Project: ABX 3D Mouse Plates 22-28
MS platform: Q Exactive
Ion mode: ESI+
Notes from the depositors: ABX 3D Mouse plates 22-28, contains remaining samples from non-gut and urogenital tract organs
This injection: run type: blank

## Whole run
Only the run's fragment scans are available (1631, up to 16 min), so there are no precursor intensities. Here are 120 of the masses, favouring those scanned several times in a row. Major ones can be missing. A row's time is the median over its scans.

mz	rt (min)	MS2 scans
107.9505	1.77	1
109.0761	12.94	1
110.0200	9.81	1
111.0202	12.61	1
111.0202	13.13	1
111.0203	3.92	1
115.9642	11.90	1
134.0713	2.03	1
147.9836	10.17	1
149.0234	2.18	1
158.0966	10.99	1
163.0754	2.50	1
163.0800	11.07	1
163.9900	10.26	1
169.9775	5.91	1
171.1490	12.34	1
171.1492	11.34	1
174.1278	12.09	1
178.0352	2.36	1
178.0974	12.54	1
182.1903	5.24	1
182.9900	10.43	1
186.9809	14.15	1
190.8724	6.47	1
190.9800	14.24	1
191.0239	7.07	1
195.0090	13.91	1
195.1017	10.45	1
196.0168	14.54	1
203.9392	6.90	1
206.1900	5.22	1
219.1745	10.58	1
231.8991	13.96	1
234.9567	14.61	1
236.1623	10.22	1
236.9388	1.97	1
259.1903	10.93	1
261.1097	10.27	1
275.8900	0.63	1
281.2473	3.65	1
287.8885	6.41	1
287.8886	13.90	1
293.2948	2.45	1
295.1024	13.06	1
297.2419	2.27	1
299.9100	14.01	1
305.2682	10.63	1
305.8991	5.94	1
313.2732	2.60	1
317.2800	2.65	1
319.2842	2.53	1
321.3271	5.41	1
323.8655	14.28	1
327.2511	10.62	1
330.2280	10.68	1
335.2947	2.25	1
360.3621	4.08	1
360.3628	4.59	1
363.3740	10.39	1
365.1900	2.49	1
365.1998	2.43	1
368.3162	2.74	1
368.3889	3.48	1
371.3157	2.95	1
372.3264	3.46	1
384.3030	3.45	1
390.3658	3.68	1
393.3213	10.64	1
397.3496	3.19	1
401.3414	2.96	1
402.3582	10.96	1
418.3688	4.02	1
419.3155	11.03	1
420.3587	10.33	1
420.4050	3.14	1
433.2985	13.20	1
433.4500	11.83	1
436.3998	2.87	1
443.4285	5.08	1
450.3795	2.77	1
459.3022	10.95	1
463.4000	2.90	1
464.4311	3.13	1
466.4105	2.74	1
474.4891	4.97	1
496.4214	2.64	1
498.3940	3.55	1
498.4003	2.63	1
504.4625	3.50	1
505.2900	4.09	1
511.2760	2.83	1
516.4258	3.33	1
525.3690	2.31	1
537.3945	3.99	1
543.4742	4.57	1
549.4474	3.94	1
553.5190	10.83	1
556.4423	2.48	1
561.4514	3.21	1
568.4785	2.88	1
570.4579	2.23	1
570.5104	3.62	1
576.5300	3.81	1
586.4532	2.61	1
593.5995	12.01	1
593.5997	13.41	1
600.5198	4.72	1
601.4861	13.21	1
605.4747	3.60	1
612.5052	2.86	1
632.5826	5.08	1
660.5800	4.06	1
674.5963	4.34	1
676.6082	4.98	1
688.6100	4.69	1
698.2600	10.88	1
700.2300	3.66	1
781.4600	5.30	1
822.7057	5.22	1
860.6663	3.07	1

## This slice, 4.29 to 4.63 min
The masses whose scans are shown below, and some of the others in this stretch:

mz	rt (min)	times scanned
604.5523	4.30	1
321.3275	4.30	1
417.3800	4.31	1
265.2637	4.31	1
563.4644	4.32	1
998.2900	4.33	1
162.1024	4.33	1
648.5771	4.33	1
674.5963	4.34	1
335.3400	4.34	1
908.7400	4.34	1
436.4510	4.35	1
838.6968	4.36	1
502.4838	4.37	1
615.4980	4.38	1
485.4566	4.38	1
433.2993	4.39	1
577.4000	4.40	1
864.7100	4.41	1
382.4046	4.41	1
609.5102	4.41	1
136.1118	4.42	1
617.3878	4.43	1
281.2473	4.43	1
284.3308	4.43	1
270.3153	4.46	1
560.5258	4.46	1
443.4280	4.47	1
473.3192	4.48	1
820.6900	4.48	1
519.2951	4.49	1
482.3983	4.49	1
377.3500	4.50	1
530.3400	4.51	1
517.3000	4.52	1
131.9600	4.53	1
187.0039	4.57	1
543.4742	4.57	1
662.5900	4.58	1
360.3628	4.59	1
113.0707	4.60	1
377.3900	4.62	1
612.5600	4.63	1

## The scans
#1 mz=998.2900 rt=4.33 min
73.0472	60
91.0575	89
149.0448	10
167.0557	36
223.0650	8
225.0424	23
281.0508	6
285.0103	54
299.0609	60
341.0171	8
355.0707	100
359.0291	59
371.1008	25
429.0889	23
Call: Reads as siloxane background ion.

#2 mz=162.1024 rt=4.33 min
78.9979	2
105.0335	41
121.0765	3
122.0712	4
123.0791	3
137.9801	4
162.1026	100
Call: The ion is C9H12N3+. A better scan would help confirm this.

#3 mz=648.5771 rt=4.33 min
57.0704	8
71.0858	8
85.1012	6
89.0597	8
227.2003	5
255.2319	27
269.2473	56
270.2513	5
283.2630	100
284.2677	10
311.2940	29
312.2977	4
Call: Tentative formulas, best first: C37H78NO7+ 0.81. If right, neutral C37H74O7, [M+NH4]+. Assuming C37H78NO7+: peaks explained: 311.2940 C20H39O2+, 283.2630 C18H35O2+, 269.2473 C17H33O2+, 255.2319 C16H31O2+, 227.2003 C14H27O2+, 85.1012 C6H13+, 71.0858 C5H11+, 57.0704 C4H9+.

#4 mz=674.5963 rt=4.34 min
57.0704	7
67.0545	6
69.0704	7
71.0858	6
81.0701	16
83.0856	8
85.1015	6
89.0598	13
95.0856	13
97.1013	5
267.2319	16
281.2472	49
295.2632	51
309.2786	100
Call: Fragments with one fitting formula: 97.1013 C7H13+, 95.0856 C7H11+, 89.0598 C4H9O2+, 85.1015 C6H13+, 83.0856 C6H11+, 81.0701 C6H9+, 71.0858 C5H11+, 69.0704 C5H9+, 67.0545 C5H7+, 57.0704 C4H9+. Tentative formulas, best first: C39H80NO7+ 0.44.

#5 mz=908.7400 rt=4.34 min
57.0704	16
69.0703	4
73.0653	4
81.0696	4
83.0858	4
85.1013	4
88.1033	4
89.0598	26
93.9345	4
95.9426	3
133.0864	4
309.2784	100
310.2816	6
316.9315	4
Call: Fragments with one fitting formula: 89.0598 C4H9O2+, 57.0704 C4H9+.

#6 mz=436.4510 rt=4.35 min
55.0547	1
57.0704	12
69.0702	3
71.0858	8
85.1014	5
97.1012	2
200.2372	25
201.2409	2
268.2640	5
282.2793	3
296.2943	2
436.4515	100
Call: Best ion formula, uncertain: C29H58NO+.
Assigned peaks:
  436.4515: precursor
  296.2943: C19H38NO+
  282.2793: C18H36NO+
  268.2640: C17H34NO+
  200.2372: C13H30N+
  97.1012: C7H13+
  85.1014: C6H13+
  71.0858: C5H11+
  69.0702: C5H9+
  57.0704: C4H9+

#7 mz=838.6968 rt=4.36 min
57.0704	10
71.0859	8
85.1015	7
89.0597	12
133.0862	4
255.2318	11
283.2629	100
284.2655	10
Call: Fragments with one fitting formula: 89.0597 C4H9O2+, 85.1015 C6H13+, 71.0859 C5H11+, 57.0704 C4H9+.

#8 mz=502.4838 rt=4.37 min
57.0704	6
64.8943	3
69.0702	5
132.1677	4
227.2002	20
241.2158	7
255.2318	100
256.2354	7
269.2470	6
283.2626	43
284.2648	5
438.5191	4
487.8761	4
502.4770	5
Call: Best ion formula, uncertain: C30H64NO4+. This ion alone may not settle the call.
Assigned peaks:
  269.2470: C17H33O2+
  255.2318: C16H31O2+
  241.2158: C15H29O2+
  227.2002: C14H27O2+
  69.0702: C5H9+
  57.0704: C4H9+

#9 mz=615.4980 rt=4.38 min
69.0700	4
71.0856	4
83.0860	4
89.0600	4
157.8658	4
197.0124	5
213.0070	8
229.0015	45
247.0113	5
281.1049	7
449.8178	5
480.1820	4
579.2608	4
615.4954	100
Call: Fragments with one fitting formula: 89.0600 C4H9O2+, 83.0860 C6H11+, 71.0856 C5H11+, 69.0700 C5H9+.

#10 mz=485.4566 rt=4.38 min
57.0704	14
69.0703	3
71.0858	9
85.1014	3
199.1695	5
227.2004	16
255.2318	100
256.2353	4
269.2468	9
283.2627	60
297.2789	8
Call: Best ion formula, uncertain: C30H61O4+.
Assigned peaks:
  297.2789: C19H37O2+
  283.2627: C18H35O2+
  269.2468: C17H33O2+
  255.2318: C16H31O2+
  227.2004: C14H27O2+
  199.1695: C12H23O2+
  71.0858: C5H11+
  57.0704: C4H9+

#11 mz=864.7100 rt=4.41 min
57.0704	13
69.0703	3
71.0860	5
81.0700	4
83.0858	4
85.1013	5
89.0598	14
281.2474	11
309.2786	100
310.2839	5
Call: Fragments with one fitting formula: 89.0598 C4H9O2+, 85.1013 C6H13+, 71.0860 C5H11+, 57.0704 C4H9+.

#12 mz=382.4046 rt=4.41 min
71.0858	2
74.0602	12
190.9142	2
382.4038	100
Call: The ion is C25H52NO+.
Assigned peaks:
  382.4038: precursor
  74.0602: C3H8NO+
  71.0858: C5H11+
Possible structures for C25H51NO [M+H]+ (probability):
  0.28 N-docosylpropanamide, CCCCCCCCCCCCCCCCCCCCCCNC(=O)CC
  0.11 N-docosyl-N-methylacetamide, CCCCCCCCCCCCCCCCCCCCCCN(C)C(C)=O
  0.04 4,4-dimethyl-N-octadecylpentanamide, CCCCCCCCCCCCCCCCCCNC(=O)CCC(C)(C)C
  0.57 something else

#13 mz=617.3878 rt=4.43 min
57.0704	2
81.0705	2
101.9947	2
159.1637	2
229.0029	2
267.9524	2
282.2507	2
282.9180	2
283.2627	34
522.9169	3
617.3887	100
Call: Fragments with one fitting formula: 81.0705 C6H9+, 57.0704 C4H9+.

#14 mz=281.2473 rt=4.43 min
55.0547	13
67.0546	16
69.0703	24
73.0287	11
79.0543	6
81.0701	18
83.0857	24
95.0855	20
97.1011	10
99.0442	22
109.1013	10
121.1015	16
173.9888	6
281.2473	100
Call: The ion is C18H33O2+. Class: Fatty Acyls.
Assigned peaks:
  281.2473: precursor
  121.1015: C9H13+
  109.1013: C8H13+
  99.0442: C5H7O2+
  97.1011: C7H13+
  95.0855: C7H11+
  83.0857: C6H11+
  81.0701: C6H9+
  79.0543: C6H7+
  73.0287: C3H5O2+
  69.0703: C5H9+
  67.0546: C5H7+
  55.0547: C4H7+

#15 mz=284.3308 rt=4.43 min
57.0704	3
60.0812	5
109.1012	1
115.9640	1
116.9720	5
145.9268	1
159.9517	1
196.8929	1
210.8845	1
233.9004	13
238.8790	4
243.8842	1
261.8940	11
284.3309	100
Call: Best ion formula, uncertain: C19H42N+.

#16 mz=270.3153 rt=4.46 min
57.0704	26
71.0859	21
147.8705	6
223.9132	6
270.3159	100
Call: The ion is C18H40N+. Class: Organonitrogen compounds.
Assigned peaks:
  270.3159: precursor
  71.0859: C5H11+
  57.0704: C4H9+

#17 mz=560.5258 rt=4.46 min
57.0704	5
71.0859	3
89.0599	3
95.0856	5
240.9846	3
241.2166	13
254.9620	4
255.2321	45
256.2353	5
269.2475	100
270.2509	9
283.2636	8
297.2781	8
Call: Likely formula C33H66O5 ([M+NH4]+, ion C33H70NO5+). Class: Fatty Acyls.
Assigned peaks:
  297.2781: C19H37O2+
  283.2636: C18H35O2+
  269.2475: C17H33O2+
  255.2321: C16H31O2+
  241.2166: C15H29O2+
  95.0856: C7H11+
  57.0704: C4H9+

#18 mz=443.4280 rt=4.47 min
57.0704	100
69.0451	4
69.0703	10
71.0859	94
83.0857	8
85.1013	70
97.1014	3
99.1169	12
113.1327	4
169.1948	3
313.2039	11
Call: Fragments with one fitting formula: 99.1169 C7H15+, 85.1013 C6H13+, 83.0857 C6H11+, 71.0859 C5H11+, 69.0703 C5H9+, 57.0704 C4H9+. Tentative formulas, best first: C28H59OS+ 0.12.

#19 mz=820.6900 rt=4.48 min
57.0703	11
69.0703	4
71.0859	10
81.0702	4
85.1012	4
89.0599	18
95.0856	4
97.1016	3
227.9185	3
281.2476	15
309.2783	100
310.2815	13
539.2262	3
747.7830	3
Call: Fragments with one fitting formula: 89.0599 C4H9O2+, 71.0859 C5H11+, 57.0703 C4H9+.

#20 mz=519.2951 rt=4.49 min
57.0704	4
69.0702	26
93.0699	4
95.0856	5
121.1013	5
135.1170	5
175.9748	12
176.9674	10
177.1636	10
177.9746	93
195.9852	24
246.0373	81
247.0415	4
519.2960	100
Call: Fragments with one fitting formula: 135.1170 C10H15+, 121.1013 C9H13+, 95.0856 C7H11+, 69.0702 C5H9+.

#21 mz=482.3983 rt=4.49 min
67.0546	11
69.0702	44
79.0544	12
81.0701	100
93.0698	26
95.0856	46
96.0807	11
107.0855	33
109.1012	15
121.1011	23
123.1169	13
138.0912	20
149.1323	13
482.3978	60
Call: Level 4: C32H52NO2+.
Assigned peaks:
  482.3978: precursor
  149.1323: C11H17+
  138.0912: C8H12NO+
  123.1169: C9H15+
  121.1011: C9H13+
  109.1012: C8H13+
  107.0855: C8H11+
  96.0807: C6H10N+
  95.0856: C7H11+
  93.0698: C7H9+
  81.0701: C6H9+
  79.0544: C6H7+
  69.0702: C5H9+
  67.0546: C5H7+

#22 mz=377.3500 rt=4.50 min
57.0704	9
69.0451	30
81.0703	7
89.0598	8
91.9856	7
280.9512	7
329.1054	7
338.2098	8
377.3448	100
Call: Fragments with one fitting formula: 89.0598 C4H9O2+, 81.0703 C6H9+, 69.0451 C3H5N2+, 57.0704 C4H9+.

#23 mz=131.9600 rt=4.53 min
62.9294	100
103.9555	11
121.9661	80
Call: Reads as inorganic or metal-containing ion.

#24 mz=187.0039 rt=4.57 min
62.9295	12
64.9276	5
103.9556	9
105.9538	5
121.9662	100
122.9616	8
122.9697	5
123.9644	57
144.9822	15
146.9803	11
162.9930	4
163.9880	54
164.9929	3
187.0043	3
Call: Reads as inorganic or metal-containing ion.

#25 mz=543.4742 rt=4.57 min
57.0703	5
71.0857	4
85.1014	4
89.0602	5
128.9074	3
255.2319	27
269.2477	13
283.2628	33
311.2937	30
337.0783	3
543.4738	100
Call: Fragments with one fitting formula: 89.0602 C4H9O2+, 85.1014 C6H13+, 71.0857 C5H11+, 57.0703 C4H9+.

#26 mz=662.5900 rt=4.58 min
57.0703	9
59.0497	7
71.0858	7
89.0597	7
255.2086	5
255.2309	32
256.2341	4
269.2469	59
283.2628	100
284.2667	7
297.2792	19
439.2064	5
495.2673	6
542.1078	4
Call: Fragments with one fitting formula: 89.0597 C4H9O2+, 71.0858 C5H11+, 59.0497 C3H7O+, 57.0703 C4H9+. Tentative formulas, best first: C45H76NO2+ 0.32; C38H80NO7+ 0.27; C42H80NO2S+ 0.08.

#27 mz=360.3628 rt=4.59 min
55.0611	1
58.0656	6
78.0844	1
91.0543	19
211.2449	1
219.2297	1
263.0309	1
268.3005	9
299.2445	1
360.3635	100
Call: Cetalkonium, CCCCCCCCCCCCCCCC[N+](C)(C)Cc1ccccc1 or a close isomer (C25H46N, [M]+). Class: Benzene and substituted derivatives.
Assigned peaks:
  360.3635: precursor
  268.3005: C18H38N+ (C7H8 lost)
  91.0543: C7H7+
  58.0656: C3H8N+
Possible structures for C25H46N [M]+ (probability):
  0.48 Cetalkonium, CCCCCCCCCCCCCCCC[N+](C)(C)Cc1ccccc1
  0.52 something else

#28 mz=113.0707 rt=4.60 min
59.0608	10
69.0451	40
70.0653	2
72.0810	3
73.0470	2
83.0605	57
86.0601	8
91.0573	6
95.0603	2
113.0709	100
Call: [M+H]+ of C5H8N2O; a weak lead is OCCn1ccnc1 or something close to it. Class: Azoles.
Assigned peaks:
  113.0709: precursor
  86.0601: C4H8NO+ (HCN lost)
  83.0605: C4H7N2+ (CH2O lost)
  69.0451: C3H5N2+ (C2H4O lost)
  59.0608: C2H7N2+ (C3H2O lost)
Possible structures for C5H8N2O [M+H]+ (probability):
  0.34 OCCn1ccnc1
  0.66 something else

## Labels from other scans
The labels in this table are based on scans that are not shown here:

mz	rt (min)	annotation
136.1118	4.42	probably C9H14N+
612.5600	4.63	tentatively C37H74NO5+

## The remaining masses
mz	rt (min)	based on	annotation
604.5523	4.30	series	probably a PEG-type polymer or detergent, in a series 44.026 Da apart in neutral mass
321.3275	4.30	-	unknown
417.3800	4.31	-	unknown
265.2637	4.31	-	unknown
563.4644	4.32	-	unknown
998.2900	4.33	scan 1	probably a siloxane background ion
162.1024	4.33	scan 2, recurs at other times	probably C9H12N3+ (perhaps background, or a peak's tail)
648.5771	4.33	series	probably a PEG-type polymer or detergent, in a series 44.026 Da apart in neutral mass
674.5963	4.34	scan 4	unknown
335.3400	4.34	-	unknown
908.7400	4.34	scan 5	unknown
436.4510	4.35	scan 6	tentatively C29H58NO+
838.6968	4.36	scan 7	unknown
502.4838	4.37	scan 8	tentatively C30H64NO4+
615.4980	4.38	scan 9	unknown
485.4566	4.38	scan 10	tentatively C30H61O4+
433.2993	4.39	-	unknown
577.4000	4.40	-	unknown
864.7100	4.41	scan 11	unknown
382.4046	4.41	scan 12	C25H52NO+
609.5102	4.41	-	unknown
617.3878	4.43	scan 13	unknown
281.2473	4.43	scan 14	C18H33O2+
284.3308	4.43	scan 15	tentatively C19H42N+
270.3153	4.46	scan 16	C18H40N+
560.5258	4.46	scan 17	probably C33H66O5 [M+NH4]+, in a PEG-type series, so probably a contaminant
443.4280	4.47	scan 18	unknown
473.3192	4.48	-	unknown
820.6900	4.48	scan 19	unknown
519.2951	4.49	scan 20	unknown
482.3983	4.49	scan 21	C32H52NO2+
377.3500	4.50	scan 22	unknown
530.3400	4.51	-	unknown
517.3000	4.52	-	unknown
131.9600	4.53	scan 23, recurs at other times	probably an inorganic or metal-containing ion (perhaps background, or a peak's tail)
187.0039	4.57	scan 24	probably an inorganic or metal-containing ion
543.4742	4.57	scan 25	unknown
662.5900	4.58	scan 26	unknown
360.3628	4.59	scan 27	Cetalkonium or an isomer, C25H46N [M]+, usually a lab contaminant
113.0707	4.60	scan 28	tentatively OCCn1ccnc1 or an isomer, C5H8N2O [M+H]+
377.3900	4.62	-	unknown